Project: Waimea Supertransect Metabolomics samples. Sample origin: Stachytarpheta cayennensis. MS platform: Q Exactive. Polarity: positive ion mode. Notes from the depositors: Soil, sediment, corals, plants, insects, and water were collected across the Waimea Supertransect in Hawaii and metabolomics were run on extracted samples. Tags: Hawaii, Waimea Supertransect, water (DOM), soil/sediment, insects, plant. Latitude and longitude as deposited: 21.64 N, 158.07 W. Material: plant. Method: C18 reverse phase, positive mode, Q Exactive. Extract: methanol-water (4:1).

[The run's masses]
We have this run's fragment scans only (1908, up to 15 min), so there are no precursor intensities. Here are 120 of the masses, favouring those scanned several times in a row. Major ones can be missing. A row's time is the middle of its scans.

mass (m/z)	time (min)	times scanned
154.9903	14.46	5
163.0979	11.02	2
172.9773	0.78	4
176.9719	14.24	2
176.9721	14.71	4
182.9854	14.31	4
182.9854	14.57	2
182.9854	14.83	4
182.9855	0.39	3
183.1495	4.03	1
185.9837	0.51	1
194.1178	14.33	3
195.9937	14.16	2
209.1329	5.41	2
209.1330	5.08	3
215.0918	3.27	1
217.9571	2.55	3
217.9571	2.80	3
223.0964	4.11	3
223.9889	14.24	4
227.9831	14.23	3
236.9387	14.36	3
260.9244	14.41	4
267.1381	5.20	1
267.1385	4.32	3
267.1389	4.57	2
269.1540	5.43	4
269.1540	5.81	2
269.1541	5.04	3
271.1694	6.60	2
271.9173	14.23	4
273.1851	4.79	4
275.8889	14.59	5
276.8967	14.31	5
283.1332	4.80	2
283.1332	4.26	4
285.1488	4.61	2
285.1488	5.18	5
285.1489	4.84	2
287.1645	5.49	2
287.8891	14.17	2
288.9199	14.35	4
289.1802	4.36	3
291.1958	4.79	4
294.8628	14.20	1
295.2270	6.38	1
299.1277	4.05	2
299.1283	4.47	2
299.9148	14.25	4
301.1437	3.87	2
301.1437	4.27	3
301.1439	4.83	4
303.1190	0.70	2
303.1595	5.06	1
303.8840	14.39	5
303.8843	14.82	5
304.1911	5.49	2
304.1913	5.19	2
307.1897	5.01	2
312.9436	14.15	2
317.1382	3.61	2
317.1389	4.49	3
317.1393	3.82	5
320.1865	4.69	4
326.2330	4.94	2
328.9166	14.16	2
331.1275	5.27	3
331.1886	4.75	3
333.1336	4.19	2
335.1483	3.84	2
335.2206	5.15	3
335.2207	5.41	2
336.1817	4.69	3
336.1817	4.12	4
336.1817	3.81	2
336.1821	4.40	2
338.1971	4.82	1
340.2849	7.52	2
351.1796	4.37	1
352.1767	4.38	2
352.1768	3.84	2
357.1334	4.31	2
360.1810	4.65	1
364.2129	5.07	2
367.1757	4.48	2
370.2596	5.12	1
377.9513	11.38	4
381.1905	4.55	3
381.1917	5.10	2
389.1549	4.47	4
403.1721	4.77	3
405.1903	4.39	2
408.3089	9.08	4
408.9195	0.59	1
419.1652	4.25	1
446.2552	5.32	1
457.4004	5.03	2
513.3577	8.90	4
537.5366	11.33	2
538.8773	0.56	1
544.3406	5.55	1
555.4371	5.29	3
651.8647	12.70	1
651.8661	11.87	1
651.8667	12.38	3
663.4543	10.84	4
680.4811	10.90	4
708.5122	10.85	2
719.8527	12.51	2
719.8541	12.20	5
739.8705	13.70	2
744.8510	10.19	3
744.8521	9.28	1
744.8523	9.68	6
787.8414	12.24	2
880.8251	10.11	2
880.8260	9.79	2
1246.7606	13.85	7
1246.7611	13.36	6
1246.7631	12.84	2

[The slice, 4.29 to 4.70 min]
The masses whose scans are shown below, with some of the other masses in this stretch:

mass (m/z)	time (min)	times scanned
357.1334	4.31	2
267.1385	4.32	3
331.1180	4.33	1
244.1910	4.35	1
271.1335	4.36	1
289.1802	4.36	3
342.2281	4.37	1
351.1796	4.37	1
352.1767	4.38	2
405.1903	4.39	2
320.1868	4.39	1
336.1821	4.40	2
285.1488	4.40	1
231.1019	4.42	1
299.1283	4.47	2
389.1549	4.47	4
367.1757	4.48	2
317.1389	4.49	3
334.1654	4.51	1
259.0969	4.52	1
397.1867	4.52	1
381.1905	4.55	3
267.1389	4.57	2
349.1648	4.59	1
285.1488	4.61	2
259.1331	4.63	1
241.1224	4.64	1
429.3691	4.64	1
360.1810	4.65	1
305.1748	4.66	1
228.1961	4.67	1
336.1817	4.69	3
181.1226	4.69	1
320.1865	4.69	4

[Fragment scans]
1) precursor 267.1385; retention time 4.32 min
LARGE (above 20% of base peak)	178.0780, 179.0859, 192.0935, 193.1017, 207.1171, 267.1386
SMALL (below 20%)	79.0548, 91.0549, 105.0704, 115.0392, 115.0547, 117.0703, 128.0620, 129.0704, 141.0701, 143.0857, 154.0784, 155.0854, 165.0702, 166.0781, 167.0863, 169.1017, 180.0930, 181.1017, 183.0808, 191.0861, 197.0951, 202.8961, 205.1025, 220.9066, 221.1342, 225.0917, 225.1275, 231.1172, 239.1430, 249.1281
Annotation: Ion formula C18H19O2+; adduct and structure open.
Annotated peaks:
  79.0548 = C6H7+
  91.0549 = C7H7+
  105.0704 = C8H9+
  115.0547 = C9H7+
  117.0703 = C9H9+
  129.0704 = C10H9+
  141.0701 = C11H9+
  143.0857 = C11H11+
  155.0854 = C12H11+
  165.0702 = C13H9+
  167.0863 = C13H11+
  169.1017 = C13H13+
  178.0780 = C14H10+•
  179.0859 = C14H11+
  181.1017 = C14H13+
  183.0808 = C13H11O+
  191.0861 = C15H11+
  192.0935 = C15H12+•
  193.1017 = C15H13+
  205.1025 = C16H13+
  207.1171 = C16H15+
  221.1342 = C17H17+
  225.0917 = C15H13O2+
  225.1275 = C16H17O+
  231.1172 = C18H15+
  239.1430 = C17H19O+
  249.1281 = C18H17O+
  267.1386 = precursor

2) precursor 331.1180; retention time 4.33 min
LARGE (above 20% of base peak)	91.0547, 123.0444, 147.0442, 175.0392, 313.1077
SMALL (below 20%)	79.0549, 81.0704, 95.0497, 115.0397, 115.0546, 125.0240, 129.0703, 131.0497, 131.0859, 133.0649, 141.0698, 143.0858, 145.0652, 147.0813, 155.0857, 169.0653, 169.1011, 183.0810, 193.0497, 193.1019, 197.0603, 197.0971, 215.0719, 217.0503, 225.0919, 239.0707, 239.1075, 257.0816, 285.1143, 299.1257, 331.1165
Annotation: C18H19O6+; most likely C18H18O6 as [M+H]+. No structure assigned.
Possible structures for C18H18O6 [M+H]+ (probability):
  Americanol A, OCC=Cc1ccc2c(c1)OC(CO)C(c1ccc(O)c(O)c1)O2 (0.07)
  Isoamericanol A, OCC=Cc1ccc2c(c1)OC(c1ccc(O)c(O)c1)C(CO)O2 (0.04)
  sesamin dicatechol, Oc1ccc(C2OCC3C(c4ccc(O)c(O)c4)OCC23)cc1O (0.04)
  other (0.85)
Annotated peaks:
  79.0549 = C6H7+
  81.0704 = C6H9+
  91.0547 = C7H7+
  95.0497 = C6H7O+
  115.0397 = C5H7O3+
  115.0546 = C9H7+
  123.0444 = C7H7O2+
  125.0240 = C6H5O3+
  129.0703 = C10H9+
  131.0497 = C9H7O+
  131.0859 = C10H11+
  133.0649 = C9H9O+
  141.0698 = C11H9+
  143.0858 = C11H11+
  145.0652 = C10H9O+
  147.0442 = C9H7O2+
  147.0813 = C10H11O+
  155.0857 = C12H11+
  169.0653 = C12H9O+
  169.1011 = C13H13+
  175.0392 = C10H7O3+
  183.0810 = C13H11O+
  193.0497 = C10H9O4+
  193.1019 = C15H13+
  197.0603 = C13H9O2+
  197.0971 = C14H13O+
  215.0719 = C13H11O3+
  217.0503 = C12H9O4+
  225.0919 = C15H13O2+
  239.0707 = C15H11O3+
  239.1075 = C16H15O2+
  257.0816 = C15H13O4+
  285.1143 = C17H17O4+
  313.1077 = C18H17O5+
  331.1165 = precursor

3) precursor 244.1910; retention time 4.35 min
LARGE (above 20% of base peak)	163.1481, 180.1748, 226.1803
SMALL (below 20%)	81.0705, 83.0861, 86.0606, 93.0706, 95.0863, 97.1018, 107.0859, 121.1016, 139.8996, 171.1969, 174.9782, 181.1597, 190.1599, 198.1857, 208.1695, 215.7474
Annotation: C13H26NO3+; most likely C13H25NO3 as [M+H]+. No structure assigned.
Possible structures for C13H25NO3 [M+H]+ (probability):
  13-amino-13-oxotridecanoic acid, NC(=O)CCCCCCCCCCCC(=O)O (in silico) (0.21)
  other (0.79)
Annotated peaks:
  81.0705 = C6H9+
  83.0861 = C6H11+
  93.0706 = C7H9+
  95.0863 = C7H11+
  97.1018 = C7H13+
  107.0859 = C8H11+
  121.1016 = C9H13+
  163.1481 = C12H19+
  180.1748 = C12H22N+
  181.1597 = C12H21O+
  190.1599 = C13H20N+
  198.1857 = C12H24NO+
  208.1695 = C13H22NO+
  226.1803 = C13H24NO2+

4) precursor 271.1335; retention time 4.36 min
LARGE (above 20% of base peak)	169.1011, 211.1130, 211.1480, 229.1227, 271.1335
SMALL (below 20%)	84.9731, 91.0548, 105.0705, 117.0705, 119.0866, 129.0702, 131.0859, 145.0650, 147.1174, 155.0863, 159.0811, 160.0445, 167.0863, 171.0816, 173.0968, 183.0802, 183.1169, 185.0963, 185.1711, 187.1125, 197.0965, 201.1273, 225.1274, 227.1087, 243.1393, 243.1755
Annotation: Ion formula C17H19O3+; adduct and structure open.
Annotated peaks:
  91.0548 = C7H7+
  105.0705 = C8H9+
  117.0705 = C9H9+
  119.0866 = C9H11+
  129.0702 = C10H9+
  131.0859 = C10H11+
  145.0650 = C10H9O+
  147.1174 = C11H15+
  155.0863 = C12H11+
  159.0811 = C11H11O+
  167.0863 = C13H11+
  169.1011 = C13H13+
  171.0816 = C12H11O+
  173.0968 = C12H13O+
  183.1169 = C14H15+
  185.0963 = C13H13O+
  187.1125 = C13H15O+
  197.0965 = C14H13O+
  201.1273 = C14H17O+
  211.1130 = C15H15O+
  225.1274 = C16H17O+
  227.1087 = C15H15O2+
  229.1227 = C15H17O2+
  243.1393 = C16H19O2+
  271.1335 = precursor

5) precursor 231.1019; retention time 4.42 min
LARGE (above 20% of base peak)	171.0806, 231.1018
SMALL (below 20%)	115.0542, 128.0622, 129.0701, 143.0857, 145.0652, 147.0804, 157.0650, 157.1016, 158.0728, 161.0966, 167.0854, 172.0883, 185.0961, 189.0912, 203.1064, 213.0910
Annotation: Ion formula C14H15O3+; adduct and structure open.
Annotated peaks:
  129.0701 = C10H9+
  143.0857 = C11H11+
  145.0652 = C10H9O+
  167.0854 = C13H11+
  171.0806 = C12H11O+
  172.0883 = C12H12O+•
  185.0961 = C13H13O+
  189.0912 = C12H13O2+
  213.0910 = C14H13O2+
  231.1018 = precursor

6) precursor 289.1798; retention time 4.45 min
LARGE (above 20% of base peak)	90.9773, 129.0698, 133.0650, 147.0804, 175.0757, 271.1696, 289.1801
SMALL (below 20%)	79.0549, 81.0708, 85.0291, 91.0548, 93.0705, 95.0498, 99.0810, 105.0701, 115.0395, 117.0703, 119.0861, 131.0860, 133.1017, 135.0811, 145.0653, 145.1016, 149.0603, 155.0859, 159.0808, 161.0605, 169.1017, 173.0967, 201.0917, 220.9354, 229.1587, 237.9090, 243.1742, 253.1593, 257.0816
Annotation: Ion formula C18H25O3+; adduct and structure open.
Annotated peaks:
  79.0549 = C6H7+
  81.0708 = C6H9+
  85.0291 = C4H5O2+
  91.0548 = C7H7+
  93.0705 = C7H9+
  95.0498 = C6H7O+
  99.0810 = C6H11O+
  105.0701 = C8H9+
  115.0395 = C5H7O3+
  117.0703 = C9H9+
  119.0861 = C9H11+
  129.0698 = C10H9+
  131.0860 = C10H11+
  133.0650 = C9H9O+
  133.1017 = C10H13+
  135.0811 = C9H11O+
  145.0653 = C10H9O+
  145.1016 = C11H13+
  147.0804 = C10H11O+
  149.0603 = C9H9O2+
  155.0859 = C12H11+
  159.0808 = C11H11O+
  161.0605 = C10H9O2+
  169.1017 = C13H13+
  173.0967 = C12H13O+
  175.0757 = C11H11O2+
  201.0917 = C13H13O2+
  229.1587 = C16H21O+
  243.1742 = C17H23O+
  253.1593 = C18H21O+
  271.1696 = C18H23O2+
  289.1801 = precursor

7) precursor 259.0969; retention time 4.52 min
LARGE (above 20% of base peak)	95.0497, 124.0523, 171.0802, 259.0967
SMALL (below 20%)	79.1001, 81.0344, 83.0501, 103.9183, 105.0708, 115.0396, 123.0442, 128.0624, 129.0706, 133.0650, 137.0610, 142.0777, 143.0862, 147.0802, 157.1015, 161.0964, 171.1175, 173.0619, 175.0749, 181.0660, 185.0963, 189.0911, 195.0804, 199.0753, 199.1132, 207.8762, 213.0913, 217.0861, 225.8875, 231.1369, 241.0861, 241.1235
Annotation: Ion formula C15H15O4+; adduct and structure open.
Annotated peaks:
  81.0344 = C5H5O+
  83.0501 = C5H7O+
  95.0497 = C6H7O+
  105.0708 = C8H9+
  115.0396 = C5H7O3+
  123.0442 = C7H7O2+
  124.0523 = C7H8O2+•
  129.0706 = C10H9+
  133.0650 = C9H9O+
  137.0610 = C8H9O2+
  143.0862 = C11H11+
  147.0802 = C10H11O+
  157.1015 = C12H13+
  161.0964 = C11H13O+
  171.0802 = C12H11O+
  171.1175 = C13H15+
  181.0660 = C13H9O+
  185.0963 = C13H13O+
  189.0911 = C12H13O2+
  195.0804 = C14H11O+
  199.0753 = C13H11O2+
  213.0913 = C14H13O2+
  217.0861 = C13H13O3+
  241.0861 = C15H13O3+
  259.0967 = precursor

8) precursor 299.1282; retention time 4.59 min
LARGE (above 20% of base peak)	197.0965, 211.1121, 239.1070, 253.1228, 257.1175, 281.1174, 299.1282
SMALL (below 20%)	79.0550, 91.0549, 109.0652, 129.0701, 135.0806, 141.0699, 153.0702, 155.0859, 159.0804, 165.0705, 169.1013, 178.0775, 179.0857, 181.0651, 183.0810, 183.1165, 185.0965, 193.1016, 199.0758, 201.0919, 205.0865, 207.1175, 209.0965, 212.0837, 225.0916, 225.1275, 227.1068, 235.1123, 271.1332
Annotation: Ion formula C18H19O4+; adduct and structure open.
Annotated peaks:
  79.0550 = C6H7+
  91.0549 = C7H7+
  109.0652 = C7H9O+
  129.0701 = C10H9+
  135.0806 = C9H11O+
  141.0699 = C11H9+
  153.0702 = C12H9+
  155.0859 = C12H11+
  159.0804 = C11H11O+
  165.0705 = C13H9+
  169.1013 = C13H13+
  178.0775 = C14H10+•
  179.0857 = C14H11+
  181.0651 = C13H9O+
  183.0810 = C13H11O+
  185.0965 = C13H13O+
  193.1016 = C15H13+
  197.0965 = C14H13O+
  199.0758 = C13H11O2+
  201.0919 = C13H13O2+
  205.0865 = C12H13O3+
  207.1175 = C16H15+
  209.0965 = C15H13O+
  211.1121 = C15H15O+
  212.0837 = C14H12O2+•
  225.0916 = C15H13O2+
  225.1275 = C16H17O+
  227.1068 = C15H15O2+
  235.1123 = C17H15O+
  239.1070 = C16H15O2+
  253.1228 = C17H17O2+
  257.1175 = C16H17O3+
  271.1332 = C17H19O3+
  281.1174 = C18H17O3+
  299.1282 = precursor

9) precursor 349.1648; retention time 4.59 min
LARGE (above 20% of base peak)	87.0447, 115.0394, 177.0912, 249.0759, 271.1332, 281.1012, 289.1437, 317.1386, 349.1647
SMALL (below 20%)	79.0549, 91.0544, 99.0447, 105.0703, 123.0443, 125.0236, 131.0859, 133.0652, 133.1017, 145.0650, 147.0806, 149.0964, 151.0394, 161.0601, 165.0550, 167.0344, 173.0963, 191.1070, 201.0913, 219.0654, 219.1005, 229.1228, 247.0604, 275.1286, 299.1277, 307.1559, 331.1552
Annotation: Ion formula C19H25O6+; adduct and structure open.
Possible structures for C19H26O7 [M+H-H2O]+ (probability):
  COC(=O)C1(O)C(=O)C2(CC=C(C)C)CC(O)C(C)(C)OC2=C1C(C)=O (0.21)
  other (0.79)
Annotated peaks:
  79.0549 = C6H7+
  87.0447 = C4H7O2+
  91.0544 = C7H7+
  99.0447 = C5H7O2+
  105.0703 = C8H9+
  115.0394 = C5H7O3+
  123.0443 = C7H7O2+
  125.0236 = C6H5O3+
  131.0859 = C10H11+
  133.0652 = C9H9O+
  133.1017 = C10H13+
  145.0650 = C10H9O+
  147.0806 = C10H11O+
  149.0964 = C10H13O+
  151.0394 = C8H7O3+
  161.0601 = C10H9O2+
  165.0550 = C9H9O3+
  167.0344 = C8H7O4+
  173.0963 = C12H13O+
  177.0912 = C11H13O2+
  191.1070 = C12H15O2+
  201.0913 = C13H13O2+
  219.0654 = C12H11O4+
  229.1228 = C15H17O2+
  247.0604 = C13H11O5+
  249.0759 = C13H13O5+
  271.1332 = C17H19O3+
  275.1286 = C16H19O4+
  289.1437 = C17H21O4+
  299.1277 = C18H19O4+
  307.1559 = C17H23O5+
  317.1386 = C18H21O5+
  331.1552 = C19H23O5+
  349.1647 = precursor

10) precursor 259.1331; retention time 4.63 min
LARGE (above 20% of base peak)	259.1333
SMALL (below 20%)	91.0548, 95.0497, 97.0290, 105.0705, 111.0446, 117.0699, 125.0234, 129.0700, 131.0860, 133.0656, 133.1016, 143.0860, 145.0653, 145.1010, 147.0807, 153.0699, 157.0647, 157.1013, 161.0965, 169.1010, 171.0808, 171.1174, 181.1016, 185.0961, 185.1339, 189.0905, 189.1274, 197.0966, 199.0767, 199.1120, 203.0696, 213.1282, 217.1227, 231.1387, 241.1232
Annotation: Ion formula C16H19O3+; adduct and structure open.
Annotated peaks:
  91.0548 = C7H7+
  95.0497 = C6H7O+
  97.0290 = C5H5O2+
  105.0705 = C8H9+
  111.0446 = C6H7O2+
  117.0699 = C9H9+
  125.0234 = C6H5O3+
  129.0700 = C10H9+
  131.0860 = C10H11+
  133.0656 = C9H9O+
  133.1016 = C10H13+
  143.0860 = C11H11+
  145.0653 = C10H9O+
  145.1010 = C11H13+
  147.0807 = C10H11O+
  153.0699 = C12H9+
  157.0647 = C11H9O+
  157.1013 = C12H13+
  161.0965 = C11H13O+
  169.1010 = C13H13+
  171.0808 = C12H11O+
  171.1174 = C13H15+
  181.1016 = C14H13+
  185.0961 = C13H13O+
  185.1339 = C14H17+
  189.1274 = C13H17O+
  197.0966 = C14H13O+
  199.0767 = C13H11O2+
  199.1120 = C14H15O+
  213.1282 = C15H17O+
  217.1227 = C14H17O2+
  231.1387 = C15H19O2+
  241.1232 = C16H17O2+
  259.1333 = precursor

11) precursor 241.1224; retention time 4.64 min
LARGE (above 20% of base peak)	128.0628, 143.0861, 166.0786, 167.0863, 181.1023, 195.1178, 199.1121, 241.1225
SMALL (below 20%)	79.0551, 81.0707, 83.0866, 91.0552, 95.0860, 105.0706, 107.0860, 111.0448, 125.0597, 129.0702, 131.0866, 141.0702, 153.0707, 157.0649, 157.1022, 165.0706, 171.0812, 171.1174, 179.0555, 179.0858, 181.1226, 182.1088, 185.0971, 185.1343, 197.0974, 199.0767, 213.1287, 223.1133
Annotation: Ion formula C16H17O2+; adduct and structure open.
Annotated peaks:
  79.0551 = C6H7+
  81.0707 = C6H9+
  83.0866 = C6H11+
  91.0552 = C7H7+
  95.0860 = C7H11+
  105.0706 = C8H9+
  107.0860 = C8H11+
  111.0448 = C6H7O2+
  125.0597 = C7H9O2+
  128.0628 = C10H8+•
  129.0702 = C10H9+
  131.0866 = C10H11+
  141.0702 = C11H9+
  143.0861 = C11H11+
  153.0707 = C12H9+
  157.0649 = C11H9O+
  157.1022 = C12H13+
  165.0706 = C13H9+
  166.0786 = C13H10+•
  167.0863 = C13H11+
  171.0812 = C12H11O+
  171.1174 = C13H15+
  179.0858 = C14H11+
  181.1023 = C14H13+
  185.0971 = C13H13O+
  185.1343 = C14H17+
  195.1178 = C15H15+
  197.0974 = C14H13O+
  199.0767 = C13H11O2+
  199.1121 = C14H15O+
  213.1287 = C15H17O+
  223.1133 = C16H15O+
  241.1225 = precursor

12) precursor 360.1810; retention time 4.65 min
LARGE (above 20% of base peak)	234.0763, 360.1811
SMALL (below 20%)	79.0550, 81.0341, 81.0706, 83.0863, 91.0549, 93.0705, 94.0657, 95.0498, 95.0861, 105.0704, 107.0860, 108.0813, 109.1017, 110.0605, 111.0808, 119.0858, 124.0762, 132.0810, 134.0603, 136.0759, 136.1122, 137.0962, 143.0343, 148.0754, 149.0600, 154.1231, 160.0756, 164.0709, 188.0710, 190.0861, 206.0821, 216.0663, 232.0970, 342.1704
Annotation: Ion formula C20H26NO5+; adduct and structure open.
Annotated peaks:
  79.0550 = C6H7+
  81.0341 = C5H5O+
  81.0706 = C6H9+
  83.0863 = C6H11+
  91.0549 = C7H7+
  93.0705 = C7H9+
  94.0657 = C6H8N+
  95.0498 = C6H7O+
  95.0861 = C7H11+
  105.0704 = C8H9+
  107.0860 = C8H11+
  108.0813 = C7H10N+
  109.1017 = C8H13+
  110.0605 = C6H8NO+
  111.0808 = C7H11O+
  119.0858 = C9H11+
  124.0762 = C7H10NO+
  132.0810 = C9H10N+
  134.0603 = C8H8NO+
  136.0759 = C8H10NO+
  136.1122 = C9H14N+
  137.0962 = C9H13O+
  143.0343 = C6H7O4+
  148.0754 = C9H10NO+
  149.0600 = C9H9O2+
  154.1231 = C9H16NO+
  160.0756 = C10H10NO+
  164.0709 = C9H10NO2+
  188.0710 = C11H10NO2+
  190.0861 = C11H12NO2+
  206.0821 = C11H12NO3+
  216.0663 = C12H10NO3+
  232.0970 = C13H14NO3+
  234.0763 = C12H12NO4+
  342.1704 = C20H24NO4+
  360.1811 = precursor

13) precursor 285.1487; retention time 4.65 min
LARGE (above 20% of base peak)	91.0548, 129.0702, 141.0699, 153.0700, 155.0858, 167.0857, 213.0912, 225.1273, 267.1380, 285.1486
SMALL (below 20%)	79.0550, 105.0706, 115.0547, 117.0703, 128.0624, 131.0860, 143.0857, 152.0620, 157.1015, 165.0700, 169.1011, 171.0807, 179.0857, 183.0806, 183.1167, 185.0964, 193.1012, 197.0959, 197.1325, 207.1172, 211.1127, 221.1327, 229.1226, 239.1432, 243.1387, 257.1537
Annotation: Ion formula C18H21O3+; adduct and structure open.
Annotated peaks:
  79.0550 = C6H7+
  91.0548 = C7H7+
  105.0706 = C8H9+
  115.0547 = C9H7+
  117.0703 = C9H9+
  128.0624 = C10H8+•
  129.0702 = C10H9+
  131.0860 = C10H11+
  141.0699 = C11H9+
  143.0857 = C11H11+
  152.0620 = C12H8+•
  153.0700 = C12H9+
  155.0858 = C12H11+
  157.1015 = C12H13+
  165.0700 = C13H9+
  167.0857 = C13H11+
  169.1011 = C13H13+
  171.0807 = C12H11O+
  179.0857 = C14H11+
  183.0806 = C13H11O+
  183.1167 = C14H15+
  185.0964 = C13H13O+
  193.1012 = C15H13+
  197.0959 = C14H13O+
  197.1325 = C15H17+
  207.1172 = C16H15+
  211.1127 = C15H15O+
  213.0912 = C14H13O2+
  221.1327 = C17H17+
  225.1273 = C16H17O+
  229.1226 = C15H17O2+
  239.1432 = C17H19O+
  243.1387 = C16H19O2+
  257.1537 = C17H21O2+
  267.1380 = C18H19O2+
  285.1486 = precursor

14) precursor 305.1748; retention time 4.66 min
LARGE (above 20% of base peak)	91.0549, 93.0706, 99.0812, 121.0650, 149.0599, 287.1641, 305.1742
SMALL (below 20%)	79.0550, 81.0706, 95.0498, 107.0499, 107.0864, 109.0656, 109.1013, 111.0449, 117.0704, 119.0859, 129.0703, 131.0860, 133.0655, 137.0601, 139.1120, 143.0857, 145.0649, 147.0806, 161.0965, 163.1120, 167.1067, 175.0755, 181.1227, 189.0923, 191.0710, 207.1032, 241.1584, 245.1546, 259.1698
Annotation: Ion formula C18H25O4+; adduct and structure open.
Annotated peaks:
  79.0550 = C6H7+
  81.0706 = C6H9+
  91.0549 = C7H7+
  93.0706 = C7H9+
  95.0498 = C6H7O+
  99.0812 = C6H11O+
  107.0499 = C7H7O+
  107.0864 = C8H11+
  109.0656 = C7H9O+
  109.1013 = C8H13+
  111.0449 = C6H7O2+
  117.0704 = C9H9+
  119.0859 = C9H11+
  121.0650 = C8H9O+
  129.0703 = C10H9+
  131.0860 = C10H11+
  133.0655 = C9H9O+
  137.0601 = C8H9O2+
  139.1120 = C9H15O+
  143.0857 = C11H11+
  145.0649 = C10H9O+
  147.0806 = C10H11O+
  149.0599 = C9H9O2+
  161.0965 = C11H13O+
  163.1120 = C11H15O+
  167.1067 = C10H15O2+
  175.0755 = C11H11O2+
  181.1227 = C11H17O2+
  189.0923 = C12H13O2+
  191.0710 = C11H11O3+
  207.1032 = C12H15O3+
  245.1546 = C16H21O2+
  259.1698 = C17H23O2+
  287.1641 = C18H23O3+
  305.1742 = precursor

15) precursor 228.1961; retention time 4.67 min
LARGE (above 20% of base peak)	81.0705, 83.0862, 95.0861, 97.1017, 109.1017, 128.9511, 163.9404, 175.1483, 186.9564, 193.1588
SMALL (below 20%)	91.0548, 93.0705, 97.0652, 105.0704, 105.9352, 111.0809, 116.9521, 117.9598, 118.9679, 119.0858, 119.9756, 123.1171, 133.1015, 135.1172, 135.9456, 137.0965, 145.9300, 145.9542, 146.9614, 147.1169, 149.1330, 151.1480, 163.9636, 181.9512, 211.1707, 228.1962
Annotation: Ion formula C13H26NO2+; adduct and structure open. Likely class: Fatty Acyls.
Annotated peaks:
  81.0705 = C6H9+
  83.0862 = C6H11+
  91.0548 = C7H7+
  93.0705 = C7H9+
  95.0861 = C7H11+
  97.0652 = C6H9O+
  97.1017 = C7H13+
  105.0704 = C8H9+
  109.1017 = C8H13+
  111.0809 = C7H11O+
  119.0858 = C9H11+
  123.1171 = C9H15+
  133.1015 = C10H13+
  135.1172 = C10H15+
  147.1169 = C11H15+
  149.1330 = C11H17+
  151.1480 = C11H19+
  175.1483 = C13H19+
  193.1588 = C13H21O+
  211.1707 = C13H23O2+
  228.1962 = precursor

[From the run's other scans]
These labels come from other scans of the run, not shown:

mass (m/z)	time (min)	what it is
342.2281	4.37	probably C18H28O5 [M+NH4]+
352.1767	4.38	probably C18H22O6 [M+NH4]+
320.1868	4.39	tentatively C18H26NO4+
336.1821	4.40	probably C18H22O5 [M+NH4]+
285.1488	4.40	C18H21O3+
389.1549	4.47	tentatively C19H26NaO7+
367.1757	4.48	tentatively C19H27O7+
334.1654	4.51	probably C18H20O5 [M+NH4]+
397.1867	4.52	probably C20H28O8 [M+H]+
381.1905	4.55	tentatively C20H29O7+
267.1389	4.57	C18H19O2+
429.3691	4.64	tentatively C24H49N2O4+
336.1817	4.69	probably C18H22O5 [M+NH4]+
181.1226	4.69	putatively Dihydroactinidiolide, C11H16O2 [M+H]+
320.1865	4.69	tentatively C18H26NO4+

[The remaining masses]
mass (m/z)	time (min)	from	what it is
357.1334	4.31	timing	probably [M+Na]+ of the molecule that gives 352.1767 (C18H22O6)
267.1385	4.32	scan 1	C18H19O2+
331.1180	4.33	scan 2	probably C18H18O6 [M+H]+
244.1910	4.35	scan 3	probably C13H25NO3 [M+H]+
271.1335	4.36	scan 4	C17H19O3+
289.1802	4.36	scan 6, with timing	probably [M+H-2H2O]+ of the molecule that gives 342.2281 (C18H28O5)
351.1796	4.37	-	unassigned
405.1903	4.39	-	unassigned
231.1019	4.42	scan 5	C14H15O3+
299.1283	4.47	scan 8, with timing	probably [M+H-H2O]+ of the molecule that gives 334.1654 (C18H20O5)
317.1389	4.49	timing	probably [M+H]+ of the molecule that gives 334.1654 (C18H20O5)
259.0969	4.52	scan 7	C15H15O4+
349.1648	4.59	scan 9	C19H25O6+
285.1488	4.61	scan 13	C18H21O3+
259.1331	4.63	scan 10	C16H19O3+
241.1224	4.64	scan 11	C16H17O2+
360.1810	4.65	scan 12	C20H26NO5+
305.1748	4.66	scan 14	C18H25O4+
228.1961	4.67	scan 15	C13H26NO2+

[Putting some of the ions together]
- At 4.37 min, 2 masses probably come from one molecule, C18H28O5: 342.2281 [M+NH4]+ and 289.1802 [M+H-2H2O]+.
- At 4.38 min, 2 masses probably come from one molecule, C18H22O6: 352.1767 [M+NH4]+ and 357.1334 [M+Na]+.
- At 4.51 min, 3 masses probably come from one molecule, C18H20O5: 334.1654 [M+NH4]+, 317.1389 [M+H]+ and 299.1283 [M+H-H2O]+.